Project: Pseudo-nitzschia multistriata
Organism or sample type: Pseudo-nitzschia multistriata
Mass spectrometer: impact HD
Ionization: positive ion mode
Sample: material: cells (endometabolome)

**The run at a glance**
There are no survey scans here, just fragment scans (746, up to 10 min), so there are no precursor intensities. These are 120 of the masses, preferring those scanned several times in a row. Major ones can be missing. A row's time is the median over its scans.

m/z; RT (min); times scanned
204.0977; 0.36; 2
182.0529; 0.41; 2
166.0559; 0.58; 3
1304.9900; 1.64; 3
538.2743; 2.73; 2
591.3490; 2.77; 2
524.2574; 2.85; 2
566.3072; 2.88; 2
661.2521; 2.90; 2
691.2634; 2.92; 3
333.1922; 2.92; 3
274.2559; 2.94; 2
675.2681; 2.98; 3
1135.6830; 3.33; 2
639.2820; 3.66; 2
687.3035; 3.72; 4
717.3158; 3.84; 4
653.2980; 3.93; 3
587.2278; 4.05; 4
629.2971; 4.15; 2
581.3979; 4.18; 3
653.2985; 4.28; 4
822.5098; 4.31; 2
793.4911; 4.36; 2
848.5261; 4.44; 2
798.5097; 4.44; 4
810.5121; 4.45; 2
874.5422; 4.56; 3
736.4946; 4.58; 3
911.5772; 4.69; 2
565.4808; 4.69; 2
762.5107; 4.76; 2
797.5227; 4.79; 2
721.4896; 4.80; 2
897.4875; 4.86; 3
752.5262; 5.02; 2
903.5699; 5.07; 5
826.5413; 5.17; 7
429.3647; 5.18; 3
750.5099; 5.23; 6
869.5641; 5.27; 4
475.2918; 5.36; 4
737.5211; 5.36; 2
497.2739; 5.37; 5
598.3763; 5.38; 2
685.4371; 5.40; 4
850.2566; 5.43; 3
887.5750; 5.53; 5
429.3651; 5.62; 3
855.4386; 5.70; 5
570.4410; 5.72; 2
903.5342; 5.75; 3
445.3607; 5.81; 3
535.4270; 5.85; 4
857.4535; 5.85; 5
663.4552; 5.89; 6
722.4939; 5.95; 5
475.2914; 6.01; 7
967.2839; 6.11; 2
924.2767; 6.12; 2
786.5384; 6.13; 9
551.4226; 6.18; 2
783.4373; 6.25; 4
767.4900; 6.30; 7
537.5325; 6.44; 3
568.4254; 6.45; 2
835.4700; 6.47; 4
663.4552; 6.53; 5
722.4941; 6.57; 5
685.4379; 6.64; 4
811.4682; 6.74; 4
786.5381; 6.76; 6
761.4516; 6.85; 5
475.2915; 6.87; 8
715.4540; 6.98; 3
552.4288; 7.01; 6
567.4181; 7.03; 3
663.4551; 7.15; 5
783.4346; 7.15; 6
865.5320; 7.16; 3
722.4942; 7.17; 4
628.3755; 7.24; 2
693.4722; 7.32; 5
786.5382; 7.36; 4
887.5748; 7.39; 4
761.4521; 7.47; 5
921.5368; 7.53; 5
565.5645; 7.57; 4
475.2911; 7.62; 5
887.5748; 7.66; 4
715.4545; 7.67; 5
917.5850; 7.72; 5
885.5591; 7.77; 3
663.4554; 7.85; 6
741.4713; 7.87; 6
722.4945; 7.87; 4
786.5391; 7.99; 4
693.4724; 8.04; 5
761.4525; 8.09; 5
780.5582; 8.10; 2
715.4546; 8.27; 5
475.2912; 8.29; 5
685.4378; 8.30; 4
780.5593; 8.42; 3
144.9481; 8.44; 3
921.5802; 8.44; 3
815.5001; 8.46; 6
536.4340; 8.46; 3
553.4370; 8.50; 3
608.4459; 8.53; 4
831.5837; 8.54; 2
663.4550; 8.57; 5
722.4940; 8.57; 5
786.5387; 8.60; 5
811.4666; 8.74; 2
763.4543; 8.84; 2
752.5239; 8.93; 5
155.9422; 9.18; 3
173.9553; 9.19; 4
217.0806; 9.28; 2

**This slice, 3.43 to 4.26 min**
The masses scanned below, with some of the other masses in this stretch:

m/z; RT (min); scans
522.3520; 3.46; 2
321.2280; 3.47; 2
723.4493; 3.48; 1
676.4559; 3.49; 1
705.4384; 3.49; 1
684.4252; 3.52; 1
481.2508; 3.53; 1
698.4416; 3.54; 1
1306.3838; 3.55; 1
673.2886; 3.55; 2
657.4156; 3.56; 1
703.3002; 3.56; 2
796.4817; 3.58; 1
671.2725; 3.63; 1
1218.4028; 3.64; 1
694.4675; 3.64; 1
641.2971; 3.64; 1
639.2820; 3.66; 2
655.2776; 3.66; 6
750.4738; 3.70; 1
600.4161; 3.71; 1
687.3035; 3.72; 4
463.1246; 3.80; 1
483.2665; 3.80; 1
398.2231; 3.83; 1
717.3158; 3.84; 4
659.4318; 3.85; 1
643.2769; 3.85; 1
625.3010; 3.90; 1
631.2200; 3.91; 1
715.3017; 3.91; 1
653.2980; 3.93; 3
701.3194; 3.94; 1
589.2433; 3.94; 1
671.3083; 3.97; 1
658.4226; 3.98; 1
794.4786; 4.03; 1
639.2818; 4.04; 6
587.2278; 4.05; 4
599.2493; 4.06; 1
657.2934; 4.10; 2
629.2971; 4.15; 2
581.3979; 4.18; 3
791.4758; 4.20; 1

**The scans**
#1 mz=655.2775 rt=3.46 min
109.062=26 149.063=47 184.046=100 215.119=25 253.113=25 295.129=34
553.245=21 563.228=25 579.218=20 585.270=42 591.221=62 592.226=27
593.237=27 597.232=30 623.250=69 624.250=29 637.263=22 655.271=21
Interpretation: Tentative composition C36H39N4O8+.

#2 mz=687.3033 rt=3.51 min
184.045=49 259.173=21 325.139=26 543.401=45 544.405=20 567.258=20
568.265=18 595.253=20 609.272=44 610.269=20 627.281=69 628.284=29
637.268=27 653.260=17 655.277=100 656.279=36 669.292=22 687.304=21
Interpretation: Tentative composition C37H43N4O9+.
Peak assignments: 687.304 C37H43N4O9+ (precursor) | 669.292 C37H41N4O8+ | 655.277 C36H39N4O8+ | 653.260 C36H37N4O8+ | 637.268 C36H37N4O7+ | 627.281 C35H39N4O7+ | 610.269 C36H38N2O7+• | 609.272 C35H37N4O6+ | 595.253 C34H35N4O6+ | 568.265 C30H38N3O8+ | 567.258 C32H39O9+ | 325.139 C15H21N2O6+ | 184.045 C4H10NO7+

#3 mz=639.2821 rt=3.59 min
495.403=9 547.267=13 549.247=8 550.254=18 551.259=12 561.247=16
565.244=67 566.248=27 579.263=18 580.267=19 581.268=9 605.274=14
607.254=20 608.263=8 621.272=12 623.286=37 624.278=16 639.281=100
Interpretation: Tentative composition C36H39N4O7+. This scan alone may not settle the call.

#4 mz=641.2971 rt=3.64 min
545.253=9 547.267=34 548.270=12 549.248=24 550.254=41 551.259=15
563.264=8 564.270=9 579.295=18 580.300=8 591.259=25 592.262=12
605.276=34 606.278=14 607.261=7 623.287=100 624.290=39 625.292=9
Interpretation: Formula C36H43ClF2N2O4 ([M+H]+), rings plus double bonds: 15. No structure assigned.
Peak assignments: 623.287 C36H42ClF2N2O3+ | 605.276 C36H40ClF2N2O2+ | 591.259 C35H38ClF2N2O2+ | 579.295 C35H42ClF2N2O+ | 564.270 C31H41ClF2NO4+ | 563.264 C34H38ClF2N2O+ | 545.253 C34H36ClF2N2+

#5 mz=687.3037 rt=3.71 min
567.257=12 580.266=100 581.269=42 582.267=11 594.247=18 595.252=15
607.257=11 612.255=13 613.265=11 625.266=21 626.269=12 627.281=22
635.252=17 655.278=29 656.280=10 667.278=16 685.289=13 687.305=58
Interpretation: Tentative composition C37H43N4O9+. The call may need more than this one scan.
Peak assignments: 687.305 C37H43N4O9+ (precursor) | 655.278 C36H39N4O8+ | 635.252 C36H35N4O7+ | 627.281 C35H39N4O7+ | 625.266 C35H37N4O7+ | 613.265 C34H37N4O7+ | 595.252 C31H37N3O9+• | 594.247 C36H36NO7+ | 582.267 C30H38N4O8+• | 580.266 C31H38N3O8+ | 567.257 C30H37N3O8+•

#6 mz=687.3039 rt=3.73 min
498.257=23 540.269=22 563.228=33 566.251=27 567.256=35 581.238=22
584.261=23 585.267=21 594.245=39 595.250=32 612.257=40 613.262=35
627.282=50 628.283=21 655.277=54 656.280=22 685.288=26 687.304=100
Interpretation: Tentative composition C37H43N4O9+.
Peak assignments: 687.304 C37H43N4O9+ (precursor) | 655.277 C36H39N4O8+ | 627.282 C35H39N4O7+ | 612.257 C34H36N4O7+• | 594.245 C31H36N3O9+ | 585.267 C30H39N3O9+• | 584.261 C30H38N3O9+ | 581.238 C33H33N4O6+ | 567.256 C30H37N3O8+• | 563.228 C32H35O9+ | 540.269 C29H38N3O7+

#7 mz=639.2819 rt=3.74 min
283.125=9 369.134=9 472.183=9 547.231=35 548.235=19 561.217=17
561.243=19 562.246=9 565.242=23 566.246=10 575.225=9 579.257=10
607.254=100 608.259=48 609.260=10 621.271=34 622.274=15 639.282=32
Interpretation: Tentative composition C36H39N4O7+. Likely class: Tetrapyrroles and derivatives.
Peak assignments: 639.282 C36H39N4O7+ (precursor) | 621.271 C36H37N4O6+ | 607.254 C35H35N4O6+ | 547.231 C30H33N3O7+• | 283.125 C8H19N4O7+

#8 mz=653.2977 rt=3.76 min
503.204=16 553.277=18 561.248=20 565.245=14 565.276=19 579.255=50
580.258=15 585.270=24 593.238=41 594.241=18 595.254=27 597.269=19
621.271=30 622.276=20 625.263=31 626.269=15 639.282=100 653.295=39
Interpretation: Ion C37H41N4O7+, likely [M+H]+ of C37H40N4O7; structure open. Likely class: Tetrapyrroles and derivatives. This scan alone may not settle the call.
Candidates for C37H40N4O7 [M+H]+, with the chance of each: C=Cc1c(C)c2cc3nc(c4c5nc(cc6[nH]c(cc1[nH]2)c(C)c6CC)C(C)=C5C(=O)OC4(OC)C(=O)OC)C(CCC(=O)OC)C3C, p=7% | C=Cc1c(C)c2cc3nc(c(C(=O)C(=O)OC)c4nc(cc5[nH]c(cc1[nH]2)c(C)c5CC)C(C)=C4C(=O)OC)C(CCC(=O)OC)C3C (in silico), p=3% | not listed, p=90%
Peak assignments: 653.295 C37H41N4O7+ (precursor) | 639.282 C36H39N4O7+ | 621.271 C36H37N4O6+ | 597.269 C34H37N4O6+ | 595.254 C34H35N4O6+ | 593.238 C34H33N4O6+ | 585.270 C33H37N4O6+ | 565.245 C33H33N4O5+ | 561.248 C34H33N4O4+ | 503.204 C28H29N3O6+•

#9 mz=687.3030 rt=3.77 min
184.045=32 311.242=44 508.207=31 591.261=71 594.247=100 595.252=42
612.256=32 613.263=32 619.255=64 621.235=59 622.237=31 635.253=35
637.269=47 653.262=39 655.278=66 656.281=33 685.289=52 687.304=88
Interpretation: Tentative composition C37H43N4O9+. The call may need more than this one scan.
Peak assignments: 687.304 C37H43N4O9+ (precursor) | 655.278 C36H39N4O8+ | 653.262 C36H37N4O8+ | 621.235 C35H33N4O7+ | 619.255 C36H35N4O6+ | 612.256 C34H36N4O7+• | 508.207 C27H30N3O7+ | 184.045 C4H10NO7+

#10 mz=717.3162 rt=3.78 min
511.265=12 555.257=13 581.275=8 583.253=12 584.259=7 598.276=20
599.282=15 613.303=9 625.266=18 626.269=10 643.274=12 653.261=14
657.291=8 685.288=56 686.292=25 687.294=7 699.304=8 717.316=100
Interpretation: Neutral losses: H2O to 699.304, CH4O to 685.288.

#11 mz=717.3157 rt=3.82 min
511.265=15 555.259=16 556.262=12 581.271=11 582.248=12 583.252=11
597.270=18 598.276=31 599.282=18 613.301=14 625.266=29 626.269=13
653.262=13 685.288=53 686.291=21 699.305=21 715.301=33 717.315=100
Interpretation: Neutral losses: H2O to 699.305, CH4O to 685.288. Formula candidates: C39H49N4O5S2+ 0.39.

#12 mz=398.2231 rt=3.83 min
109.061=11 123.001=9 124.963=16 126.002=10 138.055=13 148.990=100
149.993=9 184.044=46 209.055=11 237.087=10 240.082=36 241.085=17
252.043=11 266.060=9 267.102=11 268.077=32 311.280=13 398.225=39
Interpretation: Fragments with one fitting formula: 138.055 C7H8NO2+.

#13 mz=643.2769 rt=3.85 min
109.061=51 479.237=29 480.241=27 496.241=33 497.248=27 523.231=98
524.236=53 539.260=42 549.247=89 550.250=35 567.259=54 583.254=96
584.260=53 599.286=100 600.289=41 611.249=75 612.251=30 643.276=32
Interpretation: Neutral losses: CH4O to 611.249, CO2 to 599.286, C2H4O2 to 583.254.

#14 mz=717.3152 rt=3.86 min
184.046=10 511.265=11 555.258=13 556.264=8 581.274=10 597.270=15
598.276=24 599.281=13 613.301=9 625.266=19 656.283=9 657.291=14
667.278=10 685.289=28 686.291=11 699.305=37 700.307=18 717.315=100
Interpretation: Neutral losses: CH4O to 685.289, C2H4O2 to 657.291. Formula candidates: C39H49N4O5S2+ 0.39.

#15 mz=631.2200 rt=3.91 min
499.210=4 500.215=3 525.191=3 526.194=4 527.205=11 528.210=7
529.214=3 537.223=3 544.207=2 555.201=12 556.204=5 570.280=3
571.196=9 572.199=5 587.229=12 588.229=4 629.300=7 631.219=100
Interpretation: Ion C36H31N4O7+, likely [M+H]+ of C36H30N4O7; structure open.

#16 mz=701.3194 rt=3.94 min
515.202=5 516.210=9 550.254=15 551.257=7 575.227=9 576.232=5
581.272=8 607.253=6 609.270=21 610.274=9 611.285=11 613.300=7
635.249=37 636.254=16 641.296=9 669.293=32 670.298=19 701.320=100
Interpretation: Neutral losses: CH4O to 669.293, C2H4O2 to 641.296.

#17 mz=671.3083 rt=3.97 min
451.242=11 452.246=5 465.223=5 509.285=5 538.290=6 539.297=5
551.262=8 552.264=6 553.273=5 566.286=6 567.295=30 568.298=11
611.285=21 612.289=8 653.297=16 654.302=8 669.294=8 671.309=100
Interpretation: Tentative composition C37H43N4O8+. This ion alone may not settle the call.

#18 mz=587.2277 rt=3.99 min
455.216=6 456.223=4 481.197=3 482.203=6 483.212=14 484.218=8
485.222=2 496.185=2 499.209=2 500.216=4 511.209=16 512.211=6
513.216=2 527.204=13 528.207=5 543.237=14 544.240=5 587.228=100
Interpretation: Neutral losses: CO2 to 543.237, C2H4O2 to 527.204. Formula candidates: C26H39N2O11S+ 0.27.

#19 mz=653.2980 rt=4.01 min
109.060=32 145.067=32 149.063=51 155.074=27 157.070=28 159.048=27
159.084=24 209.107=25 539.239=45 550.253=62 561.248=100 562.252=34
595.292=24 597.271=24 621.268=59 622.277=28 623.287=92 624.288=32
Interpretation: Ion C37H41N4O7+, likely [M+H]+ of C37H40N4O7; structure open. Likely class: Tetrapyrroles and derivatives. This scan alone may not settle the call.
Candidates for C37H40N4O7 [M+H]+, with the chance of each: C=Cc1c(C)c2cc3nc(c4c5nc(cc6[nH]c(cc1[nH]2)c(C)c6CC)C(C)=C5C(=O)OC4(OC)C(=O)OC)C(CCC(=O)OC)C3C, p=7% | C=Cc1c(C)c2cc3nc(c(C(=O)C(=O)OC)c4nc(cc5[nH]c(cc1[nH]2)c(C)c5CC)C(C)=C4C(=O)OC)C(CCC(=O)OC)C3C (in silico), p=3% | not listed, p=90%
Peak assignments: 623.287 C36H39N4O6+ | 622.277 C36H38N4O6+• | 597.271 C34H37N4O6+ | 595.292 C35H39N4O5+ | 561.248 C34H33N4O4+ | 550.253 C30H36N3O7+ | 209.107 C14H13N2+ | 109.060 C2H9N2O3+

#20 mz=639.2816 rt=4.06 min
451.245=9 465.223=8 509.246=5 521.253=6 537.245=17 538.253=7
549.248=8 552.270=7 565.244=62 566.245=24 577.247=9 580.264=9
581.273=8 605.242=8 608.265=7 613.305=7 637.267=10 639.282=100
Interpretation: Tentative composition C36H39N4O7+.

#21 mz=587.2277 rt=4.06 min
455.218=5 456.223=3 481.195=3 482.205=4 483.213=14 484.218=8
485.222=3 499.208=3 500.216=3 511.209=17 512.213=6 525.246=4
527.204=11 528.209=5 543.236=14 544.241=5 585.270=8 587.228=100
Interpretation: Neutral losses: CO2 to 543.236, C2H4O2 to 527.204. Formula candidates: C26H39N2O11S+ 0.10.

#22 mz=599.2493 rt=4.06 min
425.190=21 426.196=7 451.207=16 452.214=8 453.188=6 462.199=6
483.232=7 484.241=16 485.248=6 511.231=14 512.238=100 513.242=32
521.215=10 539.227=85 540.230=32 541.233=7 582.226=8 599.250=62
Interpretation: Neutral losses: C2H4O2 to 539.227. Formula candidates: C31H34F3N4O5+ 0.09.

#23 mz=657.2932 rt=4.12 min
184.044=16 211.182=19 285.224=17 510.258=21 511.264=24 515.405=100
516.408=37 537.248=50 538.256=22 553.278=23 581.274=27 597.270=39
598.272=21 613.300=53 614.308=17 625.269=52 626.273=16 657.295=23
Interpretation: Tentative composition C36H41N4O8+. This ion alone may not settle the call.

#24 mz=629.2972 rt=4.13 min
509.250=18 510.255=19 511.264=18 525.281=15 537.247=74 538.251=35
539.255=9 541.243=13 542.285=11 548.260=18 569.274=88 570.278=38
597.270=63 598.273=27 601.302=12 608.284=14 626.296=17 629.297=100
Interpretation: Neutral losses: CO to 601.302, CH4O to 597.270, C2H4O2 to 569.274.

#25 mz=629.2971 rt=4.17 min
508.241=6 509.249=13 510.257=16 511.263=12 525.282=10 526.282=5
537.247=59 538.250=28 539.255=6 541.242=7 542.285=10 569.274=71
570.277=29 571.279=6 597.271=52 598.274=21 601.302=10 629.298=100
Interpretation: Neutral losses: CO to 601.302, CH4O to 597.271, C2H4O2 to 569.274.

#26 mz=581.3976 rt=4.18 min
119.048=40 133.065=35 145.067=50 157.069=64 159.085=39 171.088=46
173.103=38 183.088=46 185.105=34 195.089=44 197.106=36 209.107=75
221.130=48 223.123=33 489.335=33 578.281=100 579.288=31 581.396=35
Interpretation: Fragments with one fitting formula: 173.103 C6H13N4O2+, 171.088 C6H11N4O2+.

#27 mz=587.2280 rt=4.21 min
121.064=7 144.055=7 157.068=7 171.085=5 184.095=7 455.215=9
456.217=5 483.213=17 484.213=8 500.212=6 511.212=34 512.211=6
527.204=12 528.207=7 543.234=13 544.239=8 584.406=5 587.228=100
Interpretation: Fragments with one fitting formula: 144.055 C8H6N3+.

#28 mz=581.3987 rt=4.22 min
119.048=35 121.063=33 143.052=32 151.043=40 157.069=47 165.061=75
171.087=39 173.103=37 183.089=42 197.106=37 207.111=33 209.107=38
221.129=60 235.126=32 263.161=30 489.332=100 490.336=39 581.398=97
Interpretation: Fragments with one fitting formula: 173.103 C6H13N4O2+, 171.087 C6H11N4O2+.

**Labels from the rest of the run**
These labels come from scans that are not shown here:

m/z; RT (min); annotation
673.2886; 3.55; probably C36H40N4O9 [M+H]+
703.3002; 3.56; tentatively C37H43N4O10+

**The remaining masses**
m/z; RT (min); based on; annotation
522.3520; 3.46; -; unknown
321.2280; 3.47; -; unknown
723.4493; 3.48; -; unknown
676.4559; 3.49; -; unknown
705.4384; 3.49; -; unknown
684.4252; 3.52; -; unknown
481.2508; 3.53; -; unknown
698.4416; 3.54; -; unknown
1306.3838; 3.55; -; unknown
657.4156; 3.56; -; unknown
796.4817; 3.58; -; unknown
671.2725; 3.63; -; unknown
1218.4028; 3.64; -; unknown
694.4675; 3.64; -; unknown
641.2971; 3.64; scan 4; probably C36H43ClF2N2O4 [M+H]+
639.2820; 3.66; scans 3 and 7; tentatively C36H39N4O7+
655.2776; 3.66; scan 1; tentatively C36H39N4O8+
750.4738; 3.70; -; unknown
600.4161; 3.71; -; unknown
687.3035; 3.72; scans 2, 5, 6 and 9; tentatively C37H43N4O9+
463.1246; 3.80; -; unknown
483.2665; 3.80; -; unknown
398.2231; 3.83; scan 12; unknown
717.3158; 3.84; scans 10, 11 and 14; unknown
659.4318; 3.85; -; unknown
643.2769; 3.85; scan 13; unknown
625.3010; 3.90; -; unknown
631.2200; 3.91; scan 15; probably C36H30N4O7 [M+H]+
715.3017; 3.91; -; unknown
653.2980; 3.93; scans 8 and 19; probably C37H40N4O7 [M+H]+
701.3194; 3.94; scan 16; unknown
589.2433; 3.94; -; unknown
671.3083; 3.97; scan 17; tentatively C37H43N4O8+
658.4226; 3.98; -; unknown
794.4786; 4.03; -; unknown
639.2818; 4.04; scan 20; tentatively C36H39N4O7+
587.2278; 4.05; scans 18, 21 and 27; unknown
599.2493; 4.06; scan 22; unknown
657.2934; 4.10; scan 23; tentatively C36H41N4O8+
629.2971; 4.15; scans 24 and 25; unknown
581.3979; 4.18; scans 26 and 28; unknown
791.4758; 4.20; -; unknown